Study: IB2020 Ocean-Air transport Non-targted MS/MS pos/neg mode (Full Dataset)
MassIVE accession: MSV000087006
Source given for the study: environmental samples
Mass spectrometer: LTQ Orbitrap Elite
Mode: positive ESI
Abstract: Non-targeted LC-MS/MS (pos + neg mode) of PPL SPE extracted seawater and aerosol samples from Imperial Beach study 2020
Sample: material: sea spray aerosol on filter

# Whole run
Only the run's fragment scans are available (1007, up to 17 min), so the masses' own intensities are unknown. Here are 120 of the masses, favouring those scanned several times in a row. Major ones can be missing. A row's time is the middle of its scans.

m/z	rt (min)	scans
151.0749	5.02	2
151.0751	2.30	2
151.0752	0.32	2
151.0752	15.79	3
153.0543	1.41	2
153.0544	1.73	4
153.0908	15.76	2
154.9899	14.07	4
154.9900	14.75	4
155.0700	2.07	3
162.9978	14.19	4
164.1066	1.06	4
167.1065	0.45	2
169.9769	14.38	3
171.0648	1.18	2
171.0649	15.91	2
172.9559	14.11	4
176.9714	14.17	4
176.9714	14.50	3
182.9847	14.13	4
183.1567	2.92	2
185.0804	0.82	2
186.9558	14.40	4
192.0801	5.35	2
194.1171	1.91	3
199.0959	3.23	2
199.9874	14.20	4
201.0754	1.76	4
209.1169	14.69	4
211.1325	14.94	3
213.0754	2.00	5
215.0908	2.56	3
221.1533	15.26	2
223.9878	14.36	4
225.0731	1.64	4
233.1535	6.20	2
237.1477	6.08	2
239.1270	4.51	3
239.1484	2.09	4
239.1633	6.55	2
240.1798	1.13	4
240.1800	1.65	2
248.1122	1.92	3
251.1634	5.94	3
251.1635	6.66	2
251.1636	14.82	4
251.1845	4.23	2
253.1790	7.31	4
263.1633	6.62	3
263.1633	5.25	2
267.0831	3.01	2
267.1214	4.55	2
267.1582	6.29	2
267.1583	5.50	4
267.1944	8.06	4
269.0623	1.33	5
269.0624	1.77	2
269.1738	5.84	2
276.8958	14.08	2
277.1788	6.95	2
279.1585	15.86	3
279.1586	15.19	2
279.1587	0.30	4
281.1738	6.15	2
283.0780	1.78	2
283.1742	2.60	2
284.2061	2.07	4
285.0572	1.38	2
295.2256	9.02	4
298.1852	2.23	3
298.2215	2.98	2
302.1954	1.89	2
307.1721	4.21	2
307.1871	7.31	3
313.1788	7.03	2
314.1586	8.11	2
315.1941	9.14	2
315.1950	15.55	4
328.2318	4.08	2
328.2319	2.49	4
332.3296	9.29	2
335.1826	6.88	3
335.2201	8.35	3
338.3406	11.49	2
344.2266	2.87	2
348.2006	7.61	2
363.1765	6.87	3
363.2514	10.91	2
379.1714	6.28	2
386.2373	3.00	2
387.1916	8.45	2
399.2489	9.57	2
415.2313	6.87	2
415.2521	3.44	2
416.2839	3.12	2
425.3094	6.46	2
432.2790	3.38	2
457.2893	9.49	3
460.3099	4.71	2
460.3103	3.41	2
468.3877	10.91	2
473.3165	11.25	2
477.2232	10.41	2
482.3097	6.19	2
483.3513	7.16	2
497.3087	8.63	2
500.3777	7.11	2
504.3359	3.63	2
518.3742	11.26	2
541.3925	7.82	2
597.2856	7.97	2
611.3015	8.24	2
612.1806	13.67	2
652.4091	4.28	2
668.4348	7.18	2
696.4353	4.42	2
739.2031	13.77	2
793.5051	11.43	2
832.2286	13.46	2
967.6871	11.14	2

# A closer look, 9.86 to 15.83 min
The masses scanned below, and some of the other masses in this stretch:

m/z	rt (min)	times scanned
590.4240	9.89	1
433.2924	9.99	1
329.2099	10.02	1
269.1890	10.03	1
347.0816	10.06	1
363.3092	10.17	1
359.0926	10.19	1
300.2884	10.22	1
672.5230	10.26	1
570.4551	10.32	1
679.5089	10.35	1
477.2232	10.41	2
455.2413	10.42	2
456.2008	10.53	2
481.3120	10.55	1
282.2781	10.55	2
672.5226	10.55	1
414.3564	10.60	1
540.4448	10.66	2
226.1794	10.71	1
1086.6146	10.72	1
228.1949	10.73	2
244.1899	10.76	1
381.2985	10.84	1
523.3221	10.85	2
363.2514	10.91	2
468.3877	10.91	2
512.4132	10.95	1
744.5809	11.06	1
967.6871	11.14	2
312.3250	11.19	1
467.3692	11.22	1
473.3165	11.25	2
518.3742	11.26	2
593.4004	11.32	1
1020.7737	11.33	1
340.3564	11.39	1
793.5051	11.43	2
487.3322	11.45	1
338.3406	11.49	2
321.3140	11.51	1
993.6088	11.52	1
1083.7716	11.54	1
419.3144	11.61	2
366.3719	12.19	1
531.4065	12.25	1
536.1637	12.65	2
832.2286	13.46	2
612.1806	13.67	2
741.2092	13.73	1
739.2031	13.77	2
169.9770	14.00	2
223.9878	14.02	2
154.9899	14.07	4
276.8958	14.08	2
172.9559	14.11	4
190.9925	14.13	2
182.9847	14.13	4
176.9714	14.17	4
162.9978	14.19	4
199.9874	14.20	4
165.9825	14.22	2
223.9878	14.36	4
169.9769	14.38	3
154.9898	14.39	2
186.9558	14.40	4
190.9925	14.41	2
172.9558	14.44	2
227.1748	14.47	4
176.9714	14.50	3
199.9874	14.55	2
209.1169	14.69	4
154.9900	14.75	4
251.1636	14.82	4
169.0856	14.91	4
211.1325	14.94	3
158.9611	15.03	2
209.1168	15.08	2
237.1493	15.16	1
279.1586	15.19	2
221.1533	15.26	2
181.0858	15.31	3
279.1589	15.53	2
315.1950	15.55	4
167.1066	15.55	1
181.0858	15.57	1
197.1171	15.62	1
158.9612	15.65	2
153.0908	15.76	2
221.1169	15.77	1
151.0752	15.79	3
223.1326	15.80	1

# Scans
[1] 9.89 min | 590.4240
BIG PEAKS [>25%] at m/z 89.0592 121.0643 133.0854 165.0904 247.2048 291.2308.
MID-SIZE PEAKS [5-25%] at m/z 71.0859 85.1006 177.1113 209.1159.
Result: [M+NH4]+ of C31H56O9; a weak lead is CCCCCCCCCc1ccc(OCCOCCOCCOCCOCCOCCOCCOCCO)cc1 or something close to it. Confidence 0.52. Likely class: Phenol ethers.
Chance of each structure for C31H56O9 [M+NH4]+: CCCCCCCCCc1ccc(OCCOCCOCCOCCOCCOCCOCCOCCO)cc1, p=30% | CCCCCCC(C)(C)c1ccc(OCCOCCOCCOCCOCCOCCOCCOCCO)cc1, p=20% | other, p=50%
Peak formulas, by exact mass: 71.0859 C5H11+ | 85.1006 C6H13+ | 121.0643 C8H9O+ | 165.0904 C10H13O2+ | 209.1159 C12H17O3+ | 247.2048 C17H27O+ | 291.2308 C19H31O2+

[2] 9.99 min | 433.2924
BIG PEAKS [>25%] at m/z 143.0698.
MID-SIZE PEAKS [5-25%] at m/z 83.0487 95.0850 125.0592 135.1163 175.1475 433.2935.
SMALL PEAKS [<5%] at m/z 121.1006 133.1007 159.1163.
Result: The ion is C26H41O5+. Confidence 1.00.
Peak formulas, by exact mass: 83.0487 C5H7O+ | 95.0850 C7H11+ | 121.1006 C9H13+ | 125.0592 C7H9O2+ | 133.1007 C10H13+ | 135.1163 C10H15+ | 143.0698 C7H11O3+ | 159.1163 C12H15+ | 175.1475 C13H19+ | 433.2935 C26H41O5+ (precursor)

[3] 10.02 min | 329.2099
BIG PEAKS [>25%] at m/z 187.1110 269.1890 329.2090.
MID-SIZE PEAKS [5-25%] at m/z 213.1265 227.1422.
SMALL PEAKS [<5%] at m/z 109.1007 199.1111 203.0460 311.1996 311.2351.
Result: The ion is C21H29O3+. Confidence 1.00. Likely class: Prenol lipids.
Peak formulas, by exact mass: 187.1110 C13H15O+ | 199.1111 C14H15O+ | 213.1265 C15H17O+ | 227.1422 C16H19O+ | 269.1890 C19H25O+ | 329.2090 C21H29O3+ (precursor)

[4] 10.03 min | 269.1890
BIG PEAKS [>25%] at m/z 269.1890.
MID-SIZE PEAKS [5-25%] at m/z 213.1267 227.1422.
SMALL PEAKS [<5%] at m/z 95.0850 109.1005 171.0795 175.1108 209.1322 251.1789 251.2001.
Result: The ion is C19H25O+. Confidence 1.00.
Peak formulas, by exact mass: 95.0850 C7H11+ | 109.1005 C8H13+ | 171.0795 C12H11O+ | 175.1108 C12H15O+ | 209.1322 C16H17+ | 213.1267 C15H17O+ | 227.1422 C16H19O+ | 251.1789 C19H23+ | 269.1890 C19H25O+ (precursor)

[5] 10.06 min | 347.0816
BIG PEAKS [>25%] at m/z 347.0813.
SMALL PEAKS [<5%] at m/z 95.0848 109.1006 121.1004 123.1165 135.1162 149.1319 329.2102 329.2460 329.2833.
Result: Small ions: 135.1162 C10H15+, 123.1165 C9H15+, 121.1004 C9H13+, 109.1006 C8H13+, 95.0848 C7H11+.

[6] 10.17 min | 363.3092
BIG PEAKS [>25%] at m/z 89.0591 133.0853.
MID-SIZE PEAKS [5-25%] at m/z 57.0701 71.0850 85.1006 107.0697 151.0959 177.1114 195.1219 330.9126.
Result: Formula C20H42O5, ion [M+H]+. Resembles 3,6,9,12-Tetraoxatetracosan-1-ol (C(COCCOCCOCCO)OCCCCCCCCCCCC) but not peak for peak; possibly an isomer. Chain, branch and double-bond positions are not determined.
Peak formulas, by exact mass: 57.0701 C4H9+ | 71.0850 C5H11+ | 85.1006 C6H13+ | 107.0697 C4H11O3+ | 151.0959 C6H15O4+ | 195.1219 C8H19O5+

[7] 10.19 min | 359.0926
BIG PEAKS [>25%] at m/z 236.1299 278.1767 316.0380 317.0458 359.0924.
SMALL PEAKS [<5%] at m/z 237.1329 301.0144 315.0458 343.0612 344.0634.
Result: Mass differences fit C3H6 to 317.0458. Ranked ion formulas (unconfirmed): C22H16ClN2O+ 0.29.

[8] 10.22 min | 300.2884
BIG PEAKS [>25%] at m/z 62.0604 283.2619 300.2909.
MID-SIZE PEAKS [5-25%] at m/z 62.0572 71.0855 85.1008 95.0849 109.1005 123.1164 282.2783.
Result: Lipid: NAE 16:0 (C18H37NO2, [M+H]+).
Peak formulas, by exact mass: 62.0604 C2H8NO+ | 71.0855 C5H11+ | 85.1008 C6H13+ | 95.0849 C7H11+ | 109.1005 C8H13+ | 123.1164 C9H15+ | 282.2783 C18H36NO+ | 283.2619 C18H35O2+ | 300.2909 C18H38NO2+ (precursor)

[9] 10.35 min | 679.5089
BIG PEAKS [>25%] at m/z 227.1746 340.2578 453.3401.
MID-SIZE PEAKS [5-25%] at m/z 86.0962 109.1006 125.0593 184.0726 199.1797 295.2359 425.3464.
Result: The ion is C36H67N6O6+. Confidence 0.99. Likely class: Carboxylic acids and derivatives.
Peak formulas, by exact mass: 86.0962 C5H12N+ | 109.1006 C8H13+ | 125.0593 C7H9O2+ | 199.1797 C11H23N2O+ | 227.1746 C12H23N2O2+ | 295.2359 C17H31N2O2+ | 340.2578 C18H34N3O3+ | 425.3464 C23H45N4O3+

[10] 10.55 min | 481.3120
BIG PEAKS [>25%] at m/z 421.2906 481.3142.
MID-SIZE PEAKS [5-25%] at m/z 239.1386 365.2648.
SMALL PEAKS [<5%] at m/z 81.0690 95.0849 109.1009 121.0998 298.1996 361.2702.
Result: Likely formula C25H46O7 ([M+Na]+, ion C25H46NaO7+). Confidence 0.92.
Chance of each structure for C25H46O7 [M+Na]+: CCCCCCCCCCCCCCCC(CC(=O)OC(CO)COC(C)=O)OC(C)=O, p=10% | other, p=90%
Peak formulas, by exact mass: 95.0849 C7H11+ | 109.1009 C8H13+ | 365.2648 C20H38NaO4+ | 421.2906 C23H42NaO5+ | 481.3142 C25H46NaO7+ (precursor)

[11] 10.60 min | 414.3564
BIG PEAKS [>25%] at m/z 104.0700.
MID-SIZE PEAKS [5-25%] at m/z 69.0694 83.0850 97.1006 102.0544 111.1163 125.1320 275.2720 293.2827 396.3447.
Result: The ion is C24H48NO4+. Confidence 1.00. Likely class: Carboxylic acids and derivatives.
Peak formulas, by exact mass: 69.0694 C5H9+ | 83.0850 C6H11+ | 97.1006 C7H13+ | 102.0544 C4H8NO2+ | 104.0700 C4H10NO2+ | 111.1163 C8H15+ | 125.1320 C9H17+ | 293.2827 C20H37O+ | 396.3447 C24H46NO3+

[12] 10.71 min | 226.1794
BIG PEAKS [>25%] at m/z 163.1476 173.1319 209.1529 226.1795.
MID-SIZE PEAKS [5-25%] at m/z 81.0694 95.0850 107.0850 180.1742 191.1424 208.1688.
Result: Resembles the [M+H-H2O]+ spectrum of Brassylic acid (O=C(O)CCCCCCCCCCCC(=O)O, m/z 227.1642); the precursor differs by +HN -O. That gives C13H24NO2+. The link is tentative.
Peak formulas, by exact mass: 81.0694 C6H9+ | 95.0850 C7H11+ | 107.0850 C8H11+ | 163.1476 C12H19+ | 173.1319 C13H17+ | 180.1742 C12H22N+ | 191.1424 C13H19O+ | 208.1688 C13H22NO+ | 209.1529 C13H21O2+ | 226.1795 C13H24NO2+ (precursor)

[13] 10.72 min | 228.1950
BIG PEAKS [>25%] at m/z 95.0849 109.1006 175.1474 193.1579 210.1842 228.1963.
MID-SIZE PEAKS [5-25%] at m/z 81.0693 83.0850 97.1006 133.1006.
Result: The ion is C13H26NO2+. Confidence 1.00. Likely class: Fatty Acyls.
Peak formulas, by exact mass: 81.0693 C6H9+ | 83.0850 C6H11+ | 95.0849 C7H11+ | 97.1006 C7H13+ | 109.1006 C8H13+ | 133.1006 C10H13+ | 175.1474 C13H19+ | 193.1579 C13H21O+ | 210.1842 C13H24NO+ | 228.1963 C13H26NO2+ (precursor)

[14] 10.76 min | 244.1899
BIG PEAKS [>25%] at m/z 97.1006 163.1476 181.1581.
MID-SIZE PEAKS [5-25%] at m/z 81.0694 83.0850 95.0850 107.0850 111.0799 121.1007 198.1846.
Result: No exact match. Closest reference: Brassylic acid, O=C(O)CCCCCCCCCCCC(=O)O ([M+H]+ 245.1747), shifted by -0.9840 (+HN -O). Likely C13H25NO3, observed as [M+H]+. Likely change: O replaced by NH (such as acid to amide). The formula is firmer than the structure.
Peak formulas, by exact mass: 81.0694 C6H9+ | 83.0850 C6H11+ | 95.0850 C7H11+ | 97.1006 C7H13+ | 107.0850 C8H11+ | 111.0799 C7H11O+ | 121.1007 C9H13+ | 163.1476 C12H19+ | 181.1581 C12H21O+ | 198.1846 C12H24NO+

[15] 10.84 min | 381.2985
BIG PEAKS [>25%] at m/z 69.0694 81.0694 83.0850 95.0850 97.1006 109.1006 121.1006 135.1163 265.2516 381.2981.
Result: The ion is C23H41O4+. Confidence 1.00. Likely class: Glycerolipids.
Peak formulas, by exact mass: 69.0694 C5H9+ | 81.0694 C6H9+ | 83.0850 C6H11+ | 95.0850 C7H11+ | 97.1006 C7H13+ | 109.1006 C8H13+ | 121.1006 C9H13+ | 135.1163 C10H15+ | 265.2516 C18H33O+ | 381.2981 C23H41O4+ (precursor)

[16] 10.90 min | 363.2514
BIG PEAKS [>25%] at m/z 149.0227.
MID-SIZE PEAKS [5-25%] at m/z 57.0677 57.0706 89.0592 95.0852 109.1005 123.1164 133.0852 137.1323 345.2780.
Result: Likely formula C22H34O4 ([M+H]+, ion C22H35O4+). Confidence 0.92. Likely class: Benzene and substituted derivatives.
Chance of each structure for C22H34O4 [M+H]+: Diisoheptyl phthalate, CC(C)CCCCOC(=O)c1ccccc1C(=O)OCCCCC(C)C, p=20% | Diheptyl phthalate, CCCCCCCOC(=O)c1ccccc1C(=O)OCCCCCCC, p=20% | bis(2,4-dimethylpentan-3-yl) benzene-1,2-dicarboxylate, CC(C)C(OC(=O)c1ccccc1C(=O)OC(C(C)C)C(C)C)C(C)C, p=5% | other, p=55%
Peak formulas, by exact mass: 95.0852 C7H11+ | 109.1005 C8H13+ | 123.1164 C9H15+ | 137.1323 C10H17+ | 149.0227 C8H5O3+

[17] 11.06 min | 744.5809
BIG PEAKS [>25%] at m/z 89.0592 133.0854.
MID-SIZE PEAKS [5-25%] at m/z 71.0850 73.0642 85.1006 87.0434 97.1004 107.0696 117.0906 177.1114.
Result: Likely formula C38H78O12 ([M+NH4]+, ion C38H82NO12+). Confidence 0.97.
Chance of each structure for C38H78O12 [M+NH4]+: CCCCCCCCCCCCCCCCOCCOCCOCCOCCOCCOCCOCCOCCOCCOCCOCCO, p=44% | other, p=56%
Peak formulas, by exact mass: 71.0850 C5H11+ | 73.0642 C4H9O+ | 85.1006 C6H13+ | 87.0434 C4H7O2+ | 89.0592 C4H9O2+ | 97.1004 C7H13+ | 107.0696 C4H11O3+ | 117.0906 C6H13O2+ | 133.0854 C6H13O3+ | 177.1114 C8H17O4+

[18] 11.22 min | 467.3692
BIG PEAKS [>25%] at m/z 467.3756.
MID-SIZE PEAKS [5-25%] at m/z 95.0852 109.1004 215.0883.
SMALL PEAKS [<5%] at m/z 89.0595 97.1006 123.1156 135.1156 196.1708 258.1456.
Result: Small ions: 109.1004 C8H13+, 97.1006 C7H13+, 95.0852 C7H11+, 89.0595 C4H9O2+. Possible markers: 89.0595 (polyethylene glycol unit).

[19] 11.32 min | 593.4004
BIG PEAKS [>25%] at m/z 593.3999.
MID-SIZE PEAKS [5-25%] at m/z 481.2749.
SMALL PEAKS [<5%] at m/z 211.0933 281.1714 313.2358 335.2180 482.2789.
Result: Likely formula C32H58O8 ([M+Na]+, ion C32H58NaO8+). Confidence 0.98. Likely class: Fatty Acyls.
Peak formulas, by exact mass: 211.0933 C9H16NaO4+ | 281.1714 C14H26NaO4+ | 313.2358 C18H33O4+ | 335.2180 C18H32NaO4+ | 481.2749 C24H42NaO8+ | 593.3999 C32H58NaO8+ (precursor)

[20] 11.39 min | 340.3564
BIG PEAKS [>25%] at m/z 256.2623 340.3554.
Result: The ion is C22H46NO+. Confidence 0.94.
Peak formulas, by exact mass: 256.2623 C16H34NO+ | 340.3554 C22H46NO+ (precursor)

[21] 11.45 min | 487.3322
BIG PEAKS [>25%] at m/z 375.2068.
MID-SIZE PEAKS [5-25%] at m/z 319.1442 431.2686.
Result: Likely formula C30H47O3P ([M+H]+, ion C30H48O3P+). Confidence 0.97. Likely class: Benzene and substituted derivatives.
Chance of each structure for C30H47O3P [M+H]+: CCP(=O)(Oc1ccc(C(C)(C)C)cc1C(C)(C)C)Oc1ccc(C(C)(C)C)cc1C(C)(C)C (in silico), p=8% | bis(2,4-ditert-butyl-6-methylphenyl) hydrogen phosphite, Cc1cc(C(C)(C)C)cc(C(C)(C)C)c1OP(O)Oc1c(C)cc(C(C)(C)C)cc1C(C)(C)C, p=6% | bis(2,4-ditert-butylphenyl) ethyl phosphite, CCOP(Oc1ccc(C(C)(C)C)cc1C(C)(C)C)Oc1ccc(C(C)(C)C)cc1C(C)(C)C, p=4% | bis(2,6-ditert-butyl-4-methylphenyl) hydrogen phosphite, Cc1cc(C(C)(C)C)c(OP(O)Oc2c(C(C)(C)C)cc(C)cc2C(C)(C)C)c(C(C)(C)C)c1, p=4% | other, p=78%
Peak formulas, by exact mass: 319.1442 C18H24O3P+ | 375.2068 C22H32O3P+ | 431.2686 C26H40O3P+

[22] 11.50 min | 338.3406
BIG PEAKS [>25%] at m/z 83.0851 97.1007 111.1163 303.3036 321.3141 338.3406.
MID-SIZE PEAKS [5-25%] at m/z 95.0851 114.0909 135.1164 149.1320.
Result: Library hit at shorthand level: FA 22:1 amide | C22H43NO | [M+H]+.
Peak formulas, by exact mass: 83.0851 C6H11+ | 95.0851 C7H11+ | 97.1007 C7H13+ | 111.1163 C8H15+ | 114.0909 C6H12NO+ | 135.1164 C10H15+ | 149.1320 C11H17+ | 303.3036 C22H39+ | 321.3141 C22H41O+ | 338.3406 C22H44NO+ (precursor)

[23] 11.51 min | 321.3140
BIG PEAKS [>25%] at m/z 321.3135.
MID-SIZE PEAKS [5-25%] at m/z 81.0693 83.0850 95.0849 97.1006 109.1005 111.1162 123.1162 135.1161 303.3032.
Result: Comes out with scan 22, and the two masses fit one molecule, C22H43NO, as [M+H]+ there and [M+H-NH3]+ here. The ion is then C22H41O+.
Peak formulas, by exact mass: 81.0693 C6H9+ | 83.0850 C6H11+ | 95.0849 C7H11+ | 97.1006 C7H13+ | 109.1005 C8H13+ | 111.1162 C8H15+ | 123.1162 C9H15+ | 135.1161 C10H15+ | 303.3032 C22H39+ | 321.3135 C22H41O+ (precursor)

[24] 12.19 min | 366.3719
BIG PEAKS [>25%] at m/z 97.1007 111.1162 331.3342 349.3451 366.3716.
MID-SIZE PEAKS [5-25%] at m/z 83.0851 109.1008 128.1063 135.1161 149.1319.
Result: Likely formula C24H47NO ([M+H]+, ion C24H48NO+). Confidence 0.96. Likely class: Fatty Acyls.
Peak formulas, by exact mass: 83.0851 C6H11+ | 97.1007 C7H13+ | 109.1008 C8H13+ | 111.1162 C8H15+ | 128.1063 C7H14NO+ | 135.1161 C10H15+ | 149.1319 C11H17+ | 331.3342 C24H43+ | 349.3451 C24H45O+ | 366.3716 C24H48NO+ (precursor)

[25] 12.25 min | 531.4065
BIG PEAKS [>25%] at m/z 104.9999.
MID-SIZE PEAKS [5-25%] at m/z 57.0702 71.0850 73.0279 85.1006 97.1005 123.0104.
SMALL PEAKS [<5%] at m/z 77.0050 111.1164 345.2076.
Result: C30H58O5S, [M+H]+: CCCCCCCCCCCCOC(=O)CCSCCC(=O)OCCCCCCC(O)CCCCC or an isomer (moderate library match). Chain isomers are possible.
Peak formulas, by exact mass: 71.0850 C5H11+ | 73.0279 C3H5O2+ | 77.0050 C2H5OS+ | 85.1006 C6H13+ | 97.1005 C7H13+ | 104.9999 C3H5O2S+ | 111.1164 C8H15+ | 123.0104 C3H7O3S+ | 345.2076 C18H33O4S+

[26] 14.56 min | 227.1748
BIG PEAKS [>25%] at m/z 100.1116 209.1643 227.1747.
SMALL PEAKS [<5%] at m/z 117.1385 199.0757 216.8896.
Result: The ion is C12H23N2O2+. Confidence 1.00.
Peak formulas, by exact mass: 100.1116 C6H14N+ | 209.1643 C12H21N2O+ | 227.1747 C12H23N2O2+ (precursor)

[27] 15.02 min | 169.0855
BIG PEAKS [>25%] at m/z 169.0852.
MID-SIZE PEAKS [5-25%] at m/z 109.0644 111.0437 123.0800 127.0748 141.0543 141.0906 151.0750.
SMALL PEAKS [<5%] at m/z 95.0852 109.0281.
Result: The ion is C9H13O3+. Confidence 1.00.
Peak formulas, by exact mass: 95.0852 C7H11+ | 109.0281 C6H5O2+ | 109.0644 C7H9O+ | 111.0437 C6H7O2+ | 123.0800 C8H11O+ | 127.0748 C7H11O2+ | 141.0543 C7H9O3+ | 141.0906 C8H13O2+ | 151.0750 C9H11O2+ | 169.0852 C9H13O3+ (precursor)

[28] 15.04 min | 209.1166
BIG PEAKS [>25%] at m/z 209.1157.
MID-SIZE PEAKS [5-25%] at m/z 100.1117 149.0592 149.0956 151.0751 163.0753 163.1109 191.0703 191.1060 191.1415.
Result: The ion is C12H17O3+. Confidence 1.00.
Peak formulas, by exact mass: 149.0592 C9H9O2+ | 149.0956 C10H13O+ | 151.0751 C9H11O2+ | 163.0753 C10H11O2+ | 163.1109 C11H15O+ | 191.1060 C12H15O2+ | 209.1157 C12H17O3+ (precursor)

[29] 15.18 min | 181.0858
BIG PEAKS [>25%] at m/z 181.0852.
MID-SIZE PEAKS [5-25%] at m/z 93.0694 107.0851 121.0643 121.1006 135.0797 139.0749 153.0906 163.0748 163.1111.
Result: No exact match. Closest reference: 3,4-dihydroxyphenylglycol, OCC(O)c1ccc(O)c(O)c1 ([M+H-H2O]+ 153.0546), shifted by +28.0313 (+C2H4). Ion formula C10H13O3+. Treat the relationship as a lead only.
Peak formulas, by exact mass: 93.0694 C7H9+ | 107.0851 C8H11+ | 121.0643 C8H9O+ | 135.0797 C9H11O+ | 139.0749 C8H11O2+ | 153.0906 C9H13O2+ | 163.0748 C10H11O2+ | 181.0852 C10H13O3+ (precursor)

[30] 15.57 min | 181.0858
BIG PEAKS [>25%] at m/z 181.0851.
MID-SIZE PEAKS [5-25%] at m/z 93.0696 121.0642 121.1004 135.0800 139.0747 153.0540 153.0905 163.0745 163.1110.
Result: Likely formula C10H12O3 ([M+H]+, ion C10H13O3+). Confidence 0.84.
Peak formulas, by exact mass: 93.0696 C7H9+ | 121.0642 C8H9O+ | 135.0800 C9H11O+ | 139.0747 C8H11O2+ | 153.0540 C8H9O3+ | 153.0905 C9H13O2+ | 163.0745 C10H11O2+ | 181.0851 C10H13O3+ (precursor)

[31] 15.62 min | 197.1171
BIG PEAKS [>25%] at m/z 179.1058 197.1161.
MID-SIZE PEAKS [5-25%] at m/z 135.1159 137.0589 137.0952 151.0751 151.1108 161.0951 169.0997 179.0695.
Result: Likely formula C11H16O3 ([M+H]+, ion C11H17O3+). Confidence 0.91.
Chance of each structure for C11H16O3 [M+H]+: Loliolide, CC1(C)CC(O)CC2(C)OC(=O)C=C12, p=44% | other, p=56%
Peak formulas, by exact mass: 135.1159 C10H15+ | 137.0589 C8H9O2+ | 137.0952 C9H13O+ | 151.0751 C9H11O2+ | 151.1108 C10H15O+ | 161.0951 C11H13O+ | 179.1058 C11H15O2+ | 197.1161 C11H17O3+ (precursor)

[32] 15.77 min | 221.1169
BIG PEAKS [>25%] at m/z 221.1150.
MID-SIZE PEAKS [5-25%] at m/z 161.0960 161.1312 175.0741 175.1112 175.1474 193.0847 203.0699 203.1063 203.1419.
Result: The ion is C13H17O3+. Confidence 0.99.
Peak formulas, by exact mass: 161.0960 C11H13O+ | 175.0741 C11H11O2+ | 175.1112 C12H15O+ | 193.0847 C11H13O3+ | 203.1063 C13H15O2+ | 221.1150 C13H17O3+ (precursor)

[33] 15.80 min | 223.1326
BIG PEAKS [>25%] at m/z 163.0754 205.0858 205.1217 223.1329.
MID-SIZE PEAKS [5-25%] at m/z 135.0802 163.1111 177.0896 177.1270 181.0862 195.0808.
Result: The ion is C13H19O3+. Confidence 0.98.
Peak formulas, by exact mass: 135.0802 C9H11O+ | 163.0754 C10H11O2+ | 163.1111 C11H15O+ | 177.0896 C11H13O2+ | 177.1270 C12H17O+ | 205.1217 C13H17O2+ | 223.1329 C13H19O3+ (precursor)

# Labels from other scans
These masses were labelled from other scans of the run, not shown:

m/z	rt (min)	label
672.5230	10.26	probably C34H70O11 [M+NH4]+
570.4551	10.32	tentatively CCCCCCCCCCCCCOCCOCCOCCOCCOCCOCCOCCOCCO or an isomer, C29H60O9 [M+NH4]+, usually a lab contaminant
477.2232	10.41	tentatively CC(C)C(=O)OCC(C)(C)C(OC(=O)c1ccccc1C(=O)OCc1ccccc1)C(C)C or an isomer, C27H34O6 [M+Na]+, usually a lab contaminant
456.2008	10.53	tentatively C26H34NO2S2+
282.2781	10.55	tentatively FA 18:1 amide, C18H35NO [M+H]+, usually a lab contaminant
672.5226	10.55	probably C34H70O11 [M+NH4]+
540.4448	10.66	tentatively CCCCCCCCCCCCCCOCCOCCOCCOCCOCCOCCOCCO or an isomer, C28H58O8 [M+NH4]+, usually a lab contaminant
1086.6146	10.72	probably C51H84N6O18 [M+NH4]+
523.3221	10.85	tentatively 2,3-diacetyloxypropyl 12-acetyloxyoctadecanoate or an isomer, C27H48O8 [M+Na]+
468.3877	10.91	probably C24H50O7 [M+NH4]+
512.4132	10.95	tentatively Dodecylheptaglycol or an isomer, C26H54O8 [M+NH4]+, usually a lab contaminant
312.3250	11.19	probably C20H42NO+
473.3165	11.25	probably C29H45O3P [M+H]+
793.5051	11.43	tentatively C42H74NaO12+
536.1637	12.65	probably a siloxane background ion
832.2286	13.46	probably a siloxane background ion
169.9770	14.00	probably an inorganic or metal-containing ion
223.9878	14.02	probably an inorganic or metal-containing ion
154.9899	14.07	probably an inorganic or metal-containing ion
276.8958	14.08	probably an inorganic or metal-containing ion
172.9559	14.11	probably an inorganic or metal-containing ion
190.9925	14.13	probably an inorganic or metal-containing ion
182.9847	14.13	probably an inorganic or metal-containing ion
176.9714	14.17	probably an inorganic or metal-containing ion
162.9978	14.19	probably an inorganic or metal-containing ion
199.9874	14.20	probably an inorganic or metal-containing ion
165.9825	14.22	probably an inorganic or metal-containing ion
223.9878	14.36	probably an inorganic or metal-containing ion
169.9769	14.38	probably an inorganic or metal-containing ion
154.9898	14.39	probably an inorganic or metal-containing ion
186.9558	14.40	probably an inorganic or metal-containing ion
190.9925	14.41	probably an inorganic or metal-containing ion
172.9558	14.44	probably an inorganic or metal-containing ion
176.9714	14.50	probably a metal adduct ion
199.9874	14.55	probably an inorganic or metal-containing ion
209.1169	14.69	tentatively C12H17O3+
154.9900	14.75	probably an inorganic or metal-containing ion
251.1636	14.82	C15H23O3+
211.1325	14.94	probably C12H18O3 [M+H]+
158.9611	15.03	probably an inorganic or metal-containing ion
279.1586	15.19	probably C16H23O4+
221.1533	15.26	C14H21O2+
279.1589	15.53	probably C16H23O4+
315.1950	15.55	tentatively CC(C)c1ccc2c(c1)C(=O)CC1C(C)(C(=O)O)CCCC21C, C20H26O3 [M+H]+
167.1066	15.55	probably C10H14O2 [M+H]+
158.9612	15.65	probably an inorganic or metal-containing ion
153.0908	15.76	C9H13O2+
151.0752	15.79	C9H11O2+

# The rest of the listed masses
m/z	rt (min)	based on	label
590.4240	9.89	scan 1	tentatively CCCCCCCCCc1ccc(OCCOCCOCCOCCOCCOCCOCCOCCO)cc1 or an isomer, C31H56O9 [M+NH4]+, usually a lab contaminant
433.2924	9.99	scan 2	C26H41O5+
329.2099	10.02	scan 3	C21H29O3+
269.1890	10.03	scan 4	C19H25O+
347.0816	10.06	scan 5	unknown
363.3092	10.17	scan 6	tentatively 3,6,9,12-Tetraoxatetracosan-1-ol or an isomer, C20H42O5 [M+H]+, usually a lab contaminant
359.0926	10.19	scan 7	unknown
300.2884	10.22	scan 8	NAE 16:0, C18H37NO2 [M+H]+
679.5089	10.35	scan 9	C36H67N6O6+
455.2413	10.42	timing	probably [M+H]+ of the molecule that gives 477.2232 (C27H34O6), usually a lab contaminant
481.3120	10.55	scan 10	probably C25H46O7 [M+Na]+
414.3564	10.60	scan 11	C24H48NO4+
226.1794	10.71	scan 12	C13H24NO2+
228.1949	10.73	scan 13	C13H26NO2+
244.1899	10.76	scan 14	probably C13H25NO3 [M+H]+
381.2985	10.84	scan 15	C23H41O4+
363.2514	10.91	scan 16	probably C22H34O4 [M+H]+
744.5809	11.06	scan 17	probably C38H78O12 [M+NH4]+
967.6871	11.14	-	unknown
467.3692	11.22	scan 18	unknown
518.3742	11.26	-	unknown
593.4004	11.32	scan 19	probably C32H58O8 [M+Na]+
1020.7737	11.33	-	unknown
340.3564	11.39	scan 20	C22H46NO+
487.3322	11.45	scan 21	probably C30H47O3P [M+H]+
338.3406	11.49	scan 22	putatively FA 22:1 amide, C22H43NO [M+H]+, usually a lab contaminant
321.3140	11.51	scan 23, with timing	probably [M+H-NH3]+ of the molecule that gives 338.3406 (putatively FA 22:1 amide), usually a lab contaminant
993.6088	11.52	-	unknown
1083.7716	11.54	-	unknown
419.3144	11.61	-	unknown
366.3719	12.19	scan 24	probably C24H47NO [M+H]+
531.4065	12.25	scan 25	tentatively CCCCCCCCCCCCOC(=O)CCSCCC(=O)OCCCCCCC(O)CCCCC or an isomer, C30H58O5S [M+H]+, usually a lab contaminant
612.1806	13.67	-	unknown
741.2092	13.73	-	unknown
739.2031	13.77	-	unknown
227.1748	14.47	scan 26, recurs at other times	C12H23N2O2+ (perhaps background, or a peak's tail)
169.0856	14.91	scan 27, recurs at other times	C9H13O3+ (perhaps background, or a peak's tail)
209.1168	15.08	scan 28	C12H17O3+
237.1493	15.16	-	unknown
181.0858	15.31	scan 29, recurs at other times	C10H13O3+ (perhaps background, or a peak's tail)
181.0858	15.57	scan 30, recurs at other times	probably C10H12O3 [M+H]+ (perhaps background, or a peak's tail)
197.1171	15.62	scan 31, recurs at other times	probably C11H16O3 [M+H]+ (perhaps background, or a peak's tail)
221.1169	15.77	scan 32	C13H17O3+
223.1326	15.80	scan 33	C13H19O3+

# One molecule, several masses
- At 10.41 min, 2 masses probably come from one molecule, tentatively CC(C)C(=O)OCC(C)(C)C(OC(=O)c1ccccc1C(=O)OCc1ccccc1)C(C)C or an isomer (C27H34O6), usually a lab contaminant: 477.2232 [M+Na]+ and 455.2413 [M+H]+.
- At 11.49 min, 2 masses probably come from one molecule, putatively FA 22:1 amide (C22H43NO), usually a lab contaminant: 338.3406 [M+H]+ and 321.3140 [M+H-NH3]+.